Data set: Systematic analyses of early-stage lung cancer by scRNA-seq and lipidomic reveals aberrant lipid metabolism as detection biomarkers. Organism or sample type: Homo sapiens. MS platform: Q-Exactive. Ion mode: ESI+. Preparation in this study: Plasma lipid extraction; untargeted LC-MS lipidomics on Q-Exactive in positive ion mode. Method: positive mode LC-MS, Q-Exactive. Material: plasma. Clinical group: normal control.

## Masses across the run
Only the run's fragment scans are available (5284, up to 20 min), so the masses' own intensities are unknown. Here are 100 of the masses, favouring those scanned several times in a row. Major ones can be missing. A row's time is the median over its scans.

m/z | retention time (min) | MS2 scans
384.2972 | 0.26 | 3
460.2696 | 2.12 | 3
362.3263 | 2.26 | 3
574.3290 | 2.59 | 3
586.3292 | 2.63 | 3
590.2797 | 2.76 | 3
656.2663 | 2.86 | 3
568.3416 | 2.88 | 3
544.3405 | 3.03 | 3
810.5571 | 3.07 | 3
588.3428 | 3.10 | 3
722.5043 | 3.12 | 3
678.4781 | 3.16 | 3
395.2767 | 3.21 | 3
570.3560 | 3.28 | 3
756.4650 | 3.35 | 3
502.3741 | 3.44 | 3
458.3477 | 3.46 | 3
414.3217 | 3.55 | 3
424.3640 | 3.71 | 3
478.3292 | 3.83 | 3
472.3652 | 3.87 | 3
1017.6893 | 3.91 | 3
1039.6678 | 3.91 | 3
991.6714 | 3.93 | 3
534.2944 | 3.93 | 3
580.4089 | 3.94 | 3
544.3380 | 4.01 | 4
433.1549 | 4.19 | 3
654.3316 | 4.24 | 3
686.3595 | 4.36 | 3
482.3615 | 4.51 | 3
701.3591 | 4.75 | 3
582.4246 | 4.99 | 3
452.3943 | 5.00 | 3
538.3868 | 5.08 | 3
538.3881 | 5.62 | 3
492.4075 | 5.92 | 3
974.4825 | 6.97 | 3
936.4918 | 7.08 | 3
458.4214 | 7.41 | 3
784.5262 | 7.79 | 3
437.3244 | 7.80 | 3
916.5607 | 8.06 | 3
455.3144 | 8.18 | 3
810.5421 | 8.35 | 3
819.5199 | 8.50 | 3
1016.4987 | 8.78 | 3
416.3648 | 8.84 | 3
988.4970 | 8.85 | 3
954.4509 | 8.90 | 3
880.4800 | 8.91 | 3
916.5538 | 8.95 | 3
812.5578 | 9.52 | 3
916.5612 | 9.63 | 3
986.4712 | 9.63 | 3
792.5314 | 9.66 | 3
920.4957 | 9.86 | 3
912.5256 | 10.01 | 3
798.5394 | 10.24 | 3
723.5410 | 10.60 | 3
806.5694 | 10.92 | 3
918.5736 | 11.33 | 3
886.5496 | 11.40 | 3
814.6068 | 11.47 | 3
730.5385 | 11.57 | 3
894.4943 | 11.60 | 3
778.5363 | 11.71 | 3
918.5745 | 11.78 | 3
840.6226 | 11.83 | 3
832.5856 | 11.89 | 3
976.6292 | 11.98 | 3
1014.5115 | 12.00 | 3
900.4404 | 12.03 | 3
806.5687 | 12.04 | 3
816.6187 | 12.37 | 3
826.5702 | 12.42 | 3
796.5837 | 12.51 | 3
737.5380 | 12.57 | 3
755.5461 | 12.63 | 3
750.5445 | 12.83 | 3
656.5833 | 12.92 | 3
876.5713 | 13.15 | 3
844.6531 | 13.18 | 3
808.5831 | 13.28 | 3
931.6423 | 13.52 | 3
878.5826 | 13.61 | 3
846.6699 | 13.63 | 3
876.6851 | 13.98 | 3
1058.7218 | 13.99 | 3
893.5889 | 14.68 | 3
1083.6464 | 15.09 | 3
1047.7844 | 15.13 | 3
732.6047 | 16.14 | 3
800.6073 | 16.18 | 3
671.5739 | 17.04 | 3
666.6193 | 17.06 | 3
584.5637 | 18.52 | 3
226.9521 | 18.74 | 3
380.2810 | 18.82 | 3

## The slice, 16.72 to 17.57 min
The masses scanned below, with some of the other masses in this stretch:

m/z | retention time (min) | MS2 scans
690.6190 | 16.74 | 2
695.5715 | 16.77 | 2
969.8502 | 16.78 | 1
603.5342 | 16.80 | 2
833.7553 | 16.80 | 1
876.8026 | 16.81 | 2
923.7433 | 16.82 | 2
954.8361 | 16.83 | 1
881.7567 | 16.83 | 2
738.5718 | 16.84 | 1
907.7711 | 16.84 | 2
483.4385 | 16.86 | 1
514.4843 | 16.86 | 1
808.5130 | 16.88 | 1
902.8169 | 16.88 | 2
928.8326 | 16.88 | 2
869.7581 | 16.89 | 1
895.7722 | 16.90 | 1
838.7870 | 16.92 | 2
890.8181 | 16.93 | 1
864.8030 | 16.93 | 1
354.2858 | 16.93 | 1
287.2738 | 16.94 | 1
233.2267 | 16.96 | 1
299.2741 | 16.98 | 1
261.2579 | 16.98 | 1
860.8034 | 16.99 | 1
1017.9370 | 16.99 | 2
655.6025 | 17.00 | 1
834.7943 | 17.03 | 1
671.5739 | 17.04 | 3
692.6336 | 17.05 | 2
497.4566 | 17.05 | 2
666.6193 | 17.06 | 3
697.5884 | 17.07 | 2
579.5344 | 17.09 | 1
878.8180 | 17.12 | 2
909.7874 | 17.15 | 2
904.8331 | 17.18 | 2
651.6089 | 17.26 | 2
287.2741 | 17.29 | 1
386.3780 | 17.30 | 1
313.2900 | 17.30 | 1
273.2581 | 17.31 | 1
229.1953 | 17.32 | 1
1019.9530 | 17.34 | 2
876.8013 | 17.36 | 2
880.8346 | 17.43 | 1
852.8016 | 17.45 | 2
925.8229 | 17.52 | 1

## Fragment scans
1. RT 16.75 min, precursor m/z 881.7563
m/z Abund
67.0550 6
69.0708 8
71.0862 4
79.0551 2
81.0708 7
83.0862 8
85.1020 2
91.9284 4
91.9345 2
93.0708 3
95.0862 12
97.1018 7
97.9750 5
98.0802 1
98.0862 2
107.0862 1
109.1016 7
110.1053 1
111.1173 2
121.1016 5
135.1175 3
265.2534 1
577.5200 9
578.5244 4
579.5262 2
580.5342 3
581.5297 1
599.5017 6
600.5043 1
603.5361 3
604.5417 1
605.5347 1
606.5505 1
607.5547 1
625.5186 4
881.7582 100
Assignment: C55H102NaO6+; most likely C55H102O6 as [M+Na]+. No structure assigned. Class: Glycerolipids.
Peaks: 881.7582: C55H102NaO6+ precursor; 625.5186: C39H70NaO4+; 605.5347: C40H70NaO2+; 599.5017: C37H68NaO4+; 135.1175: C10H15+; 121.1016: C9H13+; 111.1173: C8H15+; 109.1016: C8H13+; 107.0862: C8H11+; 97.1018: C7H13+; 95.0862: C7H11+; 93.0708: C7H9+; 85.1020: C6H13+; 83.0862: C6H11+; 81.0708: C6H9+; 79.0551: C6H7+; 71.0862: C5H11+; 69.0708: C5H9+; 67.0550: C5H7+

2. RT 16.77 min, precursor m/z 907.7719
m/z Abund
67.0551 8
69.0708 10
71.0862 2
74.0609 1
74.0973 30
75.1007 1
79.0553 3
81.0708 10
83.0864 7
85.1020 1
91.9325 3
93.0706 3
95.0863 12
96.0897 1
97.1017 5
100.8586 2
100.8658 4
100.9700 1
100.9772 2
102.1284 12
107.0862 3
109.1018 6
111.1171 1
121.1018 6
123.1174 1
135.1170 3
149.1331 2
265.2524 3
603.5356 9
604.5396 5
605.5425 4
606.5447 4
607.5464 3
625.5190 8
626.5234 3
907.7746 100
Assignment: Composition C57H104NaO6+; not identified further. Class: Glycerolipids.
Peaks: 907.7746: C57H104NaO6+ precursor; 149.1331: C11H17+; 135.1170: C10H15+; 121.1018: C9H13+; 111.1171: C8H15+; 109.1018: C8H13+; 107.0862: C8H11+; 97.1017: C7H13+; 95.0863: C7H11+; 93.0706: C7H9+; 83.0864: C6H11+; 81.0708: C6H9+; 79.0553: C6H7+; 71.0862: C5H11+; 69.0708: C5H9+; 67.0551: C5H7+

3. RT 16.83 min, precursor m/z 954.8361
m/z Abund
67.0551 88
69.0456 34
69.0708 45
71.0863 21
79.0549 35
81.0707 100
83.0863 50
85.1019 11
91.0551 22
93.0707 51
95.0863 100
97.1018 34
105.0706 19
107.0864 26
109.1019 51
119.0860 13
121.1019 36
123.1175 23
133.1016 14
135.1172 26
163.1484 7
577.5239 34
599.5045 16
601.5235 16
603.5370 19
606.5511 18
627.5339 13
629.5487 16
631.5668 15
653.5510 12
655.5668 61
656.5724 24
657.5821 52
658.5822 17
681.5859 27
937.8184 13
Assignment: Best ion formula, uncertain: C61H110NO6+.

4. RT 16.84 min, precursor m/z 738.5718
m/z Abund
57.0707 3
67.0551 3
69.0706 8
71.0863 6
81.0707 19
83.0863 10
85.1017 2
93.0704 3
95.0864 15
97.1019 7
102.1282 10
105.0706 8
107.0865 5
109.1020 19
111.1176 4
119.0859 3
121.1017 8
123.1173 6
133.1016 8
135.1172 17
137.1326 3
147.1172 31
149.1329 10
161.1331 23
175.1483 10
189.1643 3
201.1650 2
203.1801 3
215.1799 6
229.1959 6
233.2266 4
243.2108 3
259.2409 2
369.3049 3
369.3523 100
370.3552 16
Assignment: By mass alone: 161.1331 C12H17+, 149.1329 C11H17+, 147.1172 C11H15+, 135.1172 C10H15+, 133.1016 C10H13+, 123.1173 C9H15+, 121.1017 C9H13+, 109.1020 C8H13+, 107.0865 C8H11+, 105.0706 C8H9+, 102.1282 C6H16N+, 97.1019 C7H13+, 95.0864 C7H11+, 83.0863 C6H11+, 81.0707 C6H9+, 71.0863 C5H11+, 69.0706 C5H9+. Formula candidates: C46H76NO6+, score 0.10.

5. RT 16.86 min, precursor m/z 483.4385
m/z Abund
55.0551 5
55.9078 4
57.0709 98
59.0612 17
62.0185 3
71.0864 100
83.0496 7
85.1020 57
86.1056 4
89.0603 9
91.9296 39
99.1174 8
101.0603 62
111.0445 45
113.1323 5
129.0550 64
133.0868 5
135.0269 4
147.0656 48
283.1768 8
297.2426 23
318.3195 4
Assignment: C30H59O4+; most likely C30H58O4 as [M+H]+. No structure assigned. Class: Fatty Acyls.
Peaks: 297.2426: C18H33O3+ (C12H26O lost); 147.0656: C6H11O4+; 129.0550: C6H9O3+; 113.1323: C8H17+; 111.0445: C6H7O2+; 101.0603: C5H9O2+; 99.1174: C7H15+; 85.1020: C6H13+; 83.0496: C5H7O+; 71.0864: C5H11+; 57.0709: C4H9+; 55.0551: C4H7+
Ranked candidates for C30H58O4 [M+H]+: bis(10-methylundecyl) hexanedioate, CC(C)CCCCCCCCCOC(=O)CCCCC(=O)OCCCCCCCCCC(C)C (0.24); didodecyl hexanedioate, CCCCCCCCCCCCOC(=O)CCCCC(=O)OCCCCCCCCCCCC (0.09); bis(2-ethyldecyl) hexanedioate, CCCCCCCCC(CC)COC(=O)CCCCC(=O)OCC(CC)CCCCCCCC (0.05); bis(2-butyloctyl) hexanedioate, CCCCCCC(CCCC)COC(=O)CCCCC(=O)OCC(CCCC)CCCCCC (0.04); not listed (0.58)

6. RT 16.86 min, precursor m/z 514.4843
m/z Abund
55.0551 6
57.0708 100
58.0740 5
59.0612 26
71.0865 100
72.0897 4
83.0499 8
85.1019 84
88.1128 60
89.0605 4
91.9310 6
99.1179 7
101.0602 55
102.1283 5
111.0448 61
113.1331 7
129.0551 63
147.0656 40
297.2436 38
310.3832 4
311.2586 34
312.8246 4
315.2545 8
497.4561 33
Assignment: Composition C31H64NO4+; not identified further. Class: Fatty Acyls.
Peaks: 497.4561: C31H61O4+ (NH3 lost); 315.2545: C18H35O4+ (C13H29N lost); 147.0656: C6H11O4+; 129.0551: C6H9O3+; 113.1331: C8H17+; 111.0448: C6H7O2+; 101.0602: C5H9O2+; 99.1179: C7H15+; 85.1019: C6H13+; 83.0499: C5H7O+; 71.0865: C5H11+; 57.0708: C4H9+; 55.0551: C4H7+

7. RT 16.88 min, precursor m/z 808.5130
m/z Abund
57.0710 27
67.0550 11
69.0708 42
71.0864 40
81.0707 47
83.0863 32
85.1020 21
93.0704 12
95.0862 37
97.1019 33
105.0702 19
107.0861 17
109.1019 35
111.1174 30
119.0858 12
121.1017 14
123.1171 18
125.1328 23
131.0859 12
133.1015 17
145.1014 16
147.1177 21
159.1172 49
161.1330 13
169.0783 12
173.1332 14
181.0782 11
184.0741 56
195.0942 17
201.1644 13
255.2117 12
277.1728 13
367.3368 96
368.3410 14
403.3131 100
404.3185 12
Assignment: By mass alone: 173.1332 C13H17+, 161.1330 C12H17+, 147.1177 C11H15+, 133.1015 C10H13+, 131.0859 C10H11+, 125.1328 C9H17+, 123.1171 C9H15+, 121.1017 C9H13+, 119.0858 C9H11+, 111.1174 C8H15+, 109.1019 C8H13+, 107.0861 C8H11+, 105.0702 C8H9+, 97.1019 C7H13+, 95.0862 C7H11+, 93.0704 C7H9+, 85.1020 C6H13+, 83.0863 C6H11+, 81.0707 C6H9+, 71.0864 C5H11+, 69.0708 C5H9+, 67.0550 C5H7+, 57.0710 C4H9+.

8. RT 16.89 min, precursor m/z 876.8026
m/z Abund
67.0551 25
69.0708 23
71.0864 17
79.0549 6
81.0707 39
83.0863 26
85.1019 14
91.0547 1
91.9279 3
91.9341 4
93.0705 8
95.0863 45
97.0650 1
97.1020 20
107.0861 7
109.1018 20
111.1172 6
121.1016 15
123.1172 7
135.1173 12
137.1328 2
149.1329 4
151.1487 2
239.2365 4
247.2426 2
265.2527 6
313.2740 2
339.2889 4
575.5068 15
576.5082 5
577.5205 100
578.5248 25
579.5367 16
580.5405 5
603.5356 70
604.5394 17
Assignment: Appears at about the same time as scan 1, and the two masses fit one molecule, C55H102O6, as [M+Na]+ there and [M+NH4]+ here. Lipid: TG 52:2 (C55H102O6, [M+NH4]+).
Peaks: 603.5356: C39H71O4+; 579.5367: C37H71O4+; 577.5205: C37H69O4+; 575.5068: C37H67O4+; 265.2527: C18H33O+; 135.1173: C10H15+; 123.1172: C9H15+; 121.1016: C9H13+; 111.1172: C8H15+; 109.1018: C8H13+; 107.0861: C8H11+; 97.1020: C7H13+; 95.0863: C7H11+; 93.0705: C7H9+; 85.1019: C6H13+; 83.0863: C6H11+; 81.0707: C6H9+; 79.0549: C6H7+; 71.0864: C5H11+; 69.0708: C5H9+; 67.0551: C5H7+

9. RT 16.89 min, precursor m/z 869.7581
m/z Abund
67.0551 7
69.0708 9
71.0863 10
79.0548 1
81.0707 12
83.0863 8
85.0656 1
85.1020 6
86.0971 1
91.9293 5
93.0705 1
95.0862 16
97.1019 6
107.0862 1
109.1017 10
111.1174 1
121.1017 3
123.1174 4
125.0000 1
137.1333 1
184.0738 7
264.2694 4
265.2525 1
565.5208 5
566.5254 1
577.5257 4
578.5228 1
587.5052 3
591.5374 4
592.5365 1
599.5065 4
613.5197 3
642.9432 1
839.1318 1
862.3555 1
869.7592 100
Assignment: By mass alone: 137.1333 C10H17+, 123.1174 C9H15+, 121.1017 C9H13+, 111.1174 C8H15+, 109.1017 C8H13+, 107.0862 C8H11+, 97.1019 C7H13+, 95.0862 C7H11+, 93.0705 C7H9+, 86.0971 C5H12N+, 85.1020 C6H13+, 83.0863 C6H11+, 81.0707 C6H9+, 71.0863 C5H11+, 69.0708 C5H9+, 67.0551 C5H7+.

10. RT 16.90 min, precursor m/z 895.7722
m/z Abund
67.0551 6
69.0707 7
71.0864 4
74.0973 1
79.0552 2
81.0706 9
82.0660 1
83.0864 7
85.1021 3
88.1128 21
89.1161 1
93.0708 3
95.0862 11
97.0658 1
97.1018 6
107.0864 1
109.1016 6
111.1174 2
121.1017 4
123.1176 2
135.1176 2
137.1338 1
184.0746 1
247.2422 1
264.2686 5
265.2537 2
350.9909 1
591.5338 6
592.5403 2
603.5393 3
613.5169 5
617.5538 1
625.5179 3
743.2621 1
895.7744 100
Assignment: Best ion formula, uncertain: C56H104NaO6+. Class: Glycerolipids.
Peaks: 895.7744: C56H104NaO6+ precursor; 625.5179: C39H70NaO4+; 613.5169: C38H70NaO4+; 135.1176: C10H15+; 123.1176: C9H15+; 121.1017: C9H13+; 111.1174: C8H15+; 109.1016: C8H13+; 107.0864: C8H11+; 97.1018: C7H13+; 95.0862: C7H11+; 93.0708: C7H9+; 85.1021: C6H13+; 83.0864: C6H11+; 81.0706: C6H9+; 79.0552: C6H7+; 71.0864: C5H11+; 69.0707: C5H9+; 67.0551: C5H7+

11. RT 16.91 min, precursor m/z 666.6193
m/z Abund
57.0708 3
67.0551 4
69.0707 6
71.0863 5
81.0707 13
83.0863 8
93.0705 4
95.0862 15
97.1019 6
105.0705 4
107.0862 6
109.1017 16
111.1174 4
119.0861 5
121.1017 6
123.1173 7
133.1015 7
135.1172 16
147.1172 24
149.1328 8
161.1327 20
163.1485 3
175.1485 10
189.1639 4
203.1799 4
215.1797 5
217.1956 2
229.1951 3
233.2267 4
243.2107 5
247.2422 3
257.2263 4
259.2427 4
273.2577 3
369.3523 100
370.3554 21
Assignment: Fragments are those of a cholesteryl ester. Mass fits CE 18:2, C45H76O2, as [M+NH4]+.
Peaks: 369.3523: C27H45+; 243.2107: C18H27+; 215.1797: C16H23+; 189.1639: C14H21+; 175.1485: C13H19+; 161.1327: C12H17+; 149.1328: C11H17+; 147.1172: C11H15+; 135.1172: C10H15+; 133.1015: C10H13+; 123.1173: C9H15+; 121.1017: C9H13+; 119.0861: C9H11+; 109.1017: C8H13+; 107.0862: C8H11+; 105.0705: C8H9+; 97.1019: C7H13+; 95.0862: C7H11+; 93.0705: C7H9+; 83.0863: C6H11+; 81.0707: C6H9+; 71.0863: C5H11+; 69.0707: C5H9+; 67.0551: C5H7+

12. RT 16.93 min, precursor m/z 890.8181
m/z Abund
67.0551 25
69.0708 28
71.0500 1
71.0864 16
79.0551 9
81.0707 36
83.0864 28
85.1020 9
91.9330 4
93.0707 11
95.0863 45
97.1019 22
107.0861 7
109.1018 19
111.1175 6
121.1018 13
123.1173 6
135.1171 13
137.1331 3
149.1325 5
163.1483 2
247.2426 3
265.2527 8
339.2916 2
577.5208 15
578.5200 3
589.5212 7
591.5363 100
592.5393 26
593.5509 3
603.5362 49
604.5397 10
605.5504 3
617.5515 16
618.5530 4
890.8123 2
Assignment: Level 3: TG 53:2 | C56H104O6 | [M+NH4]+.
Peaks: 890.8123: C56H108NO6+ precursor; 617.5515: C40H73O4+; 603.5362: C39H71O4+; 591.5363: C38H71O4+; 589.5212: C38H69O4+; 577.5208: C37H69O4+; 265.2527: C18H33O+; 149.1325: C11H17+; 135.1171: C10H15+; 123.1173: C9H15+; 121.1018: C9H13+; 111.1175: C8H15+; 109.1018: C8H13+; 107.0861: C8H11+; 97.1019: C7H13+; 95.0863: C7H11+; 93.0707: C7H9+; 85.1020: C6H13+; 83.0864: C6H11+; 81.0707: C6H9+; 79.0551: C6H7+; 71.0864: C5H11+; 69.0708: C5H9+; 67.0551: C5H7+

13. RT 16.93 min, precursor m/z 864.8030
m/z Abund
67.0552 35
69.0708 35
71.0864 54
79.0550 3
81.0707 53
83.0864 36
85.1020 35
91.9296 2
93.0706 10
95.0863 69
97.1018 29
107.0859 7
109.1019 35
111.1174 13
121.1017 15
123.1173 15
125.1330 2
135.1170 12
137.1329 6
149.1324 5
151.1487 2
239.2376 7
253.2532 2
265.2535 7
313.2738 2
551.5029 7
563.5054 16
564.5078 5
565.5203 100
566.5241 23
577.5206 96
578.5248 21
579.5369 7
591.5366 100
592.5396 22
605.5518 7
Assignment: triacylglycerol; TG 51:1; C54H102O6; [M+NH4]+.
Peaks: 605.5518: C39H73O4+; 591.5366: C38H71O4+; 579.5369: C37H71O4+; 577.5206: C37H69O4+; 565.5203: C36H69O4+; 563.5054: C36H67O4+; 551.5029: C35H67O4+; 265.2535: C18H33O+; 239.2376: C16H31O+; 149.1324: C11H17+; 137.1329: C10H17+; 135.1170: C10H15+; 123.1173: C9H15+; 121.1017: C9H13+; 111.1174: C8H15+; 109.1019: C8H13+; 107.0859: C8H11+; 97.1018: C7H13+; 95.0863: C7H11+; 93.0706: C7H9+; 85.1020: C6H13+; 83.0864: C6H11+; 81.0707: C6H9+; 71.0864: C5H11+; 69.0708: C5H9+; 67.0552: C5H7+

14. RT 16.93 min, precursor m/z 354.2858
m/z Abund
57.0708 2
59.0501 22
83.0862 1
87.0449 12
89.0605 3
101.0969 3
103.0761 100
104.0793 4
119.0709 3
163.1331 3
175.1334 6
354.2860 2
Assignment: C17H40NO6+; most likely C17H36O6 as [M+NH4]+. No structure assigned. Class: Organooxygen compounds.
Peaks: 354.2860: C17H40NO6+ precursor; 175.1334: C9H19O3+; 103.0761: C5H11O2+; 87.0449: C4H7O2+; 59.0501: C3H7O+
Ranked candidates for C17H36O6 [M+NH4]+: CCCCOCCOCCOCOCCOCCOCCCC (0.42); not listed (0.58)

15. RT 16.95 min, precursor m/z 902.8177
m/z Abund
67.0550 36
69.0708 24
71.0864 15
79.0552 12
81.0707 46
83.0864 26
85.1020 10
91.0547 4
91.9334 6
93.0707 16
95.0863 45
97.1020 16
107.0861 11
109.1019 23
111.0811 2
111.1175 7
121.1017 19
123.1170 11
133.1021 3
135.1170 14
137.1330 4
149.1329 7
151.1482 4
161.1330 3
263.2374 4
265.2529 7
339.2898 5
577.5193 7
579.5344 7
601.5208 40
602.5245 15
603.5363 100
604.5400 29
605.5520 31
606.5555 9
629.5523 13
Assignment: triacylglycerol; TG 54:3; C57H104O6; [M+NH4]+.
Peaks: 629.5523: C41H73O4+; 605.5520: C39H73O4+; 603.5363: C39H71O4+; 601.5208: C39H69O4+; 579.5344: C37H71O4+; 577.5193: C37H69O4+; 339.2898: C21H39O3+; 265.2529: C18H33O+; 263.2374: C18H31O+; 151.1482: C11H19+; 149.1329: C11H17+; 137.1330: C10H17+; 135.1170: C10H15+; 123.1170: C9H15+; 121.1017: C9H13+; 111.1175: C8H15+; 109.1019: C8H13+; 107.0861: C8H11+; 97.1020: C7H13+; 95.0863: C7H11+; 93.0707: C7H9+; 91.0547: C7H7+; 85.1020: C6H13+; 83.0864: C6H11+; 81.0707: C6H9+; 79.0552: C6H7+; 71.0864: C5H11+; 69.0708: C5H9+; 67.0550: C5H7+

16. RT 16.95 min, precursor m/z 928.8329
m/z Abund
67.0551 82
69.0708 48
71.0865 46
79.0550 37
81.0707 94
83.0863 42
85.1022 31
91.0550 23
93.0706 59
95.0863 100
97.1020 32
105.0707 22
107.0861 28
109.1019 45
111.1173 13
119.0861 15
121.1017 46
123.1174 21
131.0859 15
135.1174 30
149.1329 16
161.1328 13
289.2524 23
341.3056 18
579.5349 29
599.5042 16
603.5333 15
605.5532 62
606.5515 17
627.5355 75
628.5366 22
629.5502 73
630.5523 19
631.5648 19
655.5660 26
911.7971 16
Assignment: Composition C59H110NO6+; not identified further. Class: Glycerolipids.
Peaks: 655.5660: C43H75O4+; 629.5502: C41H73O4+; 627.5355: C41H71O4+; 606.5515: C38H72NO4+; 605.5532: C39H73O4+; 599.5042: C39H67O4+; 579.5349: C37H71O4+; 341.3056: C21H41O3+; 289.2524: C20H33O+; 161.1328: C12H17+; 149.1329: C11H17+; 135.1174: C10H15+; 131.0859: C10H11+; 123.1174: C9H15+; 121.1017: C9H13+; 119.0861: C9H11+; 111.1173: C8H15+; 109.1019: C8H13+; 107.0861: C8H11+; 105.0707: C8H9+; 97.1020: C7H13+; 95.0863: C7H11+; 93.0706: C7H9+; 91.0550: C7H7+; 85.1022: C6H13+; 83.0863: C6H11+; 81.0707: C6H9+; 79.0550: C6H7+; 71.0865: C5H11+; 69.0708: C5H9+; 67.0551: C5H7+

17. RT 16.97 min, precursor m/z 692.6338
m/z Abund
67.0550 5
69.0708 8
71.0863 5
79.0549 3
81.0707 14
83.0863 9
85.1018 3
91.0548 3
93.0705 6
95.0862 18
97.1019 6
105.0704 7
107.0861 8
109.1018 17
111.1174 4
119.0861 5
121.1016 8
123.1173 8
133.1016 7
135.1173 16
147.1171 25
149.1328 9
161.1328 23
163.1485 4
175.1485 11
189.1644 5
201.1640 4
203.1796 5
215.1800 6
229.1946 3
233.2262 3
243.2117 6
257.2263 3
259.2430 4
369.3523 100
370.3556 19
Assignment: Lipid: CE 20:3 (C47H78O2, [M+NH4]+).
Peaks: 369.3523: C27H45+; 259.2430: C19H31+; 243.2117: C18H27+; 215.1800: C16H23+; 203.1796: C15H23+; 189.1644: C14H21+; 175.1485: C13H19+; 161.1328: C12H17+; 149.1328: C11H17+; 147.1171: C11H15+; 135.1173: C10H15+; 133.1016: C10H13+; 123.1173: C9H15+; 121.1016: C9H13+; 119.0861: C9H11+; 109.1018: C8H13+; 107.0861: C8H11+; 105.0704: C8H9+; 97.1019: C7H13+; 95.0862: C7H11+; 93.0705: C7H9+; 83.0863: C6H11+; 81.0707: C6H9+; 71.0863: C5H11+; 69.0708: C5H9+; 67.0550: C5H7+

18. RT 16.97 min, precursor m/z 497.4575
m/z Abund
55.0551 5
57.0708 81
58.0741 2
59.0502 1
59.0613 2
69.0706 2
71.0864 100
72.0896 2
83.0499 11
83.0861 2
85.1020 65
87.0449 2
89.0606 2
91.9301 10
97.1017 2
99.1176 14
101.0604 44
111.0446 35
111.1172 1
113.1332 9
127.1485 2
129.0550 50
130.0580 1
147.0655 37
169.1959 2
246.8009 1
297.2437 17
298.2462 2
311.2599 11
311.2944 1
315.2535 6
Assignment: Composition C31H61O4+; not identified further. Class: Fatty Acyls.
Peaks: 315.2535: C18H35O4+ (C13H26 lost); 311.2599: C19H35O3+ (C12H26O lost); 297.2437: C18H33O3+; 147.0655: C6H11O4+; 129.0550: C6H9O3+; 113.1332: C8H17+; 111.0446: C6H7O2+; 101.0604: C5H9O2+; 99.1176: C7H15+; 85.1020: C6H13+; 83.0499: C5H7O+; 71.0864: C5H11+; 57.0708: C4H9+; 55.0551: C4H7+

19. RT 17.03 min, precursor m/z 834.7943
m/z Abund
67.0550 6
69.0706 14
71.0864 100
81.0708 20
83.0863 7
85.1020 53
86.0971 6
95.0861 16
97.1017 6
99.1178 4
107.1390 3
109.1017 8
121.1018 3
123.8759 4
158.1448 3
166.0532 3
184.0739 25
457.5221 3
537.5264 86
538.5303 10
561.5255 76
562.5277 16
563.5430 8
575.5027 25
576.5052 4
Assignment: Composition C53H104NO5+; not identified further. Class: Glycerolipids.
Peaks: 563.5430: C37H71O3+; 561.5255: C37H69O3+; 537.5264: C35H69O3+; 109.1017: C8H13+; 99.1178: C7H15+; 97.1017: C7H13+; 95.0861: C7H11+; 85.1020: C6H13+; 83.0863: C6H11+; 81.0708: C6H9+; 71.0864: C5H11+; 69.0706: C5H9+; 67.0550: C5H7+

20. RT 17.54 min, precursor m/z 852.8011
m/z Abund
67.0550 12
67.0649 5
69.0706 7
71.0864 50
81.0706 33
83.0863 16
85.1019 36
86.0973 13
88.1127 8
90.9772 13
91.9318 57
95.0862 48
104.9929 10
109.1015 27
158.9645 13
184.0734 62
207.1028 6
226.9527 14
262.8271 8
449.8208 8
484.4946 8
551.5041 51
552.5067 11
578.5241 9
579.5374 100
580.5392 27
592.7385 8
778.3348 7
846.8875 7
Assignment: Formula only (level 4): ion C53H106NO6+; adduct uncertain.
Peaks: 579.5374: C37H71O4+; 551.5041: C35H67O4+; 207.1028: C12H15O3+; 109.1015: C8H13+; 95.0862: C7H11+; 88.1127: C5H14N+; 86.0973: C5H12N+; 85.1019: C6H13+; 83.0863: C6H11+; 81.0706: C6H9+; 71.0864: C5H11+; 69.0706: C5H9+; 67.0550: C5H7+

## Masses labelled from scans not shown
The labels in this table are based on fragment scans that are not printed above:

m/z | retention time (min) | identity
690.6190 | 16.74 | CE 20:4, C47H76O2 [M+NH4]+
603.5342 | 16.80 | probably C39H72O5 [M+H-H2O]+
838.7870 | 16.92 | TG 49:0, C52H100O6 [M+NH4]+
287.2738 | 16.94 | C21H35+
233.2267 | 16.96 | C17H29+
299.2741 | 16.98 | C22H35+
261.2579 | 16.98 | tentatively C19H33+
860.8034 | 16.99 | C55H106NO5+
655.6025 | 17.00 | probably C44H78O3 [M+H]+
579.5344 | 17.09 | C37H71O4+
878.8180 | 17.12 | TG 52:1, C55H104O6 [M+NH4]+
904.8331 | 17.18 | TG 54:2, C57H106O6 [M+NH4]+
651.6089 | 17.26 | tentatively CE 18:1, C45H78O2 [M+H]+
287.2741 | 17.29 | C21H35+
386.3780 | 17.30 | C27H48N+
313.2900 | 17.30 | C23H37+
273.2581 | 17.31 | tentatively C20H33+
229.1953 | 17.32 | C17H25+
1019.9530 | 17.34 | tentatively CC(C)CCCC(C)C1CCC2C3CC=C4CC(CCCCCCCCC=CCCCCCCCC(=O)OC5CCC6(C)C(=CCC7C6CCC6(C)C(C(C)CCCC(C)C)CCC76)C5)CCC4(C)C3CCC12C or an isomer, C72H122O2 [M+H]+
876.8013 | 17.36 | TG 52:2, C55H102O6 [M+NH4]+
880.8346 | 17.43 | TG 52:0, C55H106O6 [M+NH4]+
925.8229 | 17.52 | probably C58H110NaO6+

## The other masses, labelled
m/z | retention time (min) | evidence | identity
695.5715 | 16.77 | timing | probably [M+Na]+ of the molecule that gives 690.6190 (CE 20:4)
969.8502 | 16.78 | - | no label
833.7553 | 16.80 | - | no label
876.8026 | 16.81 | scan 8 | TG 52:2, C55H102O6 [M+NH4]+
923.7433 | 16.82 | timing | probably [M+K]+ of the molecule that gives 902.8169 (TG 54:3)
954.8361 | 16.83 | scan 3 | perhaps an isotope peak of C61H110NO6+
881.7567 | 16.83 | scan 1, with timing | probably [M+Na]+ of the molecule that gives 876.8026 (TG 52:2)
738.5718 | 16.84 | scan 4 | no label
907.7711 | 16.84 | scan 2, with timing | probably [M+Na]+ of the molecule that gives 902.8169 (TG 54:3)
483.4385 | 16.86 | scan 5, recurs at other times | probably C30H58O4 [M+H]+ (perhaps background, or a peak's tail)
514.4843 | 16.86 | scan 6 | C31H64NO4+
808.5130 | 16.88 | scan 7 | no label
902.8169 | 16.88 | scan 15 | TG 54:3, C57H104O6 [M+NH4]+
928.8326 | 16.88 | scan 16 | C59H110NO6+
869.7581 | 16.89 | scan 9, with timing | probably [M+Na]+ of the molecule that gives 864.8030 (TG 51:1)
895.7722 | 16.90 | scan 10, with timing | probably [M+Na]+ of the molecule that gives 890.8181 (TG 53:2)
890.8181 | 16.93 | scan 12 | TG 53:2, C56H104O6 [M+NH4]+
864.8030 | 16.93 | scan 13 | TG 51:1, C54H102O6 [M+NH4]+
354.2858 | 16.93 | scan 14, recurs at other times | probably C17H36O6 [M+NH4]+ (perhaps background, or a peak's tail)
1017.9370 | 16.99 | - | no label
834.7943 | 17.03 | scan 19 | C53H104NO5+
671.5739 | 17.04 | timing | probably [M+Na]+ of the molecule that gives 666.6193 (CE 18:2)
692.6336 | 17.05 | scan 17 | CE 20:3, C47H78O2 [M+NH4]+
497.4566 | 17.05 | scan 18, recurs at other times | C31H61O4+ (perhaps background, or a peak's tail)
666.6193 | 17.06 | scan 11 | CE 18:2, C45H76O2 [M+NH4]+
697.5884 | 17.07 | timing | probably [M+Na]+ of the molecule that gives 692.6336 (CE 20:3)
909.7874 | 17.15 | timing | probably [M+Na]+ of the molecule that gives 904.8331 (TG 54:2)
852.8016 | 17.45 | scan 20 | C53H106NO6+

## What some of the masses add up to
- At 16.74 min, 2 masses probably come from one molecule, CE 20:4 (C47H76O2): 690.6190 [M+NH4]+ and 695.5715 [M+Na]+.
- At 16.81 min, 2 masses probably come from one molecule, TG 52:2 (C55H102O6): 876.8026 [M+NH4]+ and 881.7567 [M+Na]+.
- At 16.88 min, 3 masses probably come from one molecule, TG 54:3 (C57H104O6): 902.8169 [M+NH4]+, 907.7711 [M+Na]+ and 923.7433 [M+K]+.
- At 16.93 min, 2 masses probably come from one molecule, TG 53:2 (C56H104O6): 890.8181 [M+NH4]+ and 895.7722 [M+Na]+.
- At 16.93 min, 2 masses probably come from one molecule, TG 51:1 (C54H102O6): 864.8030 [M+NH4]+ and 869.7581 [M+Na]+.
- At 17.05 min, 2 masses probably come from one molecule, CE 20:3 (C47H78O2): 692.6336 [M+NH4]+ and 697.5884 [M+Na]+.
- At 17.06 min, 2 masses probably come from one molecule, CE 18:2 (C45H76O2): 666.6193 [M+NH4]+ and 671.5739 [M+Na]+.
- At 17.18 min, 2 masses probably come from one molecule, TG 54:2 (C57H106O6): 904.8331 [M+NH4]+ and 909.7874 [M+Na]+.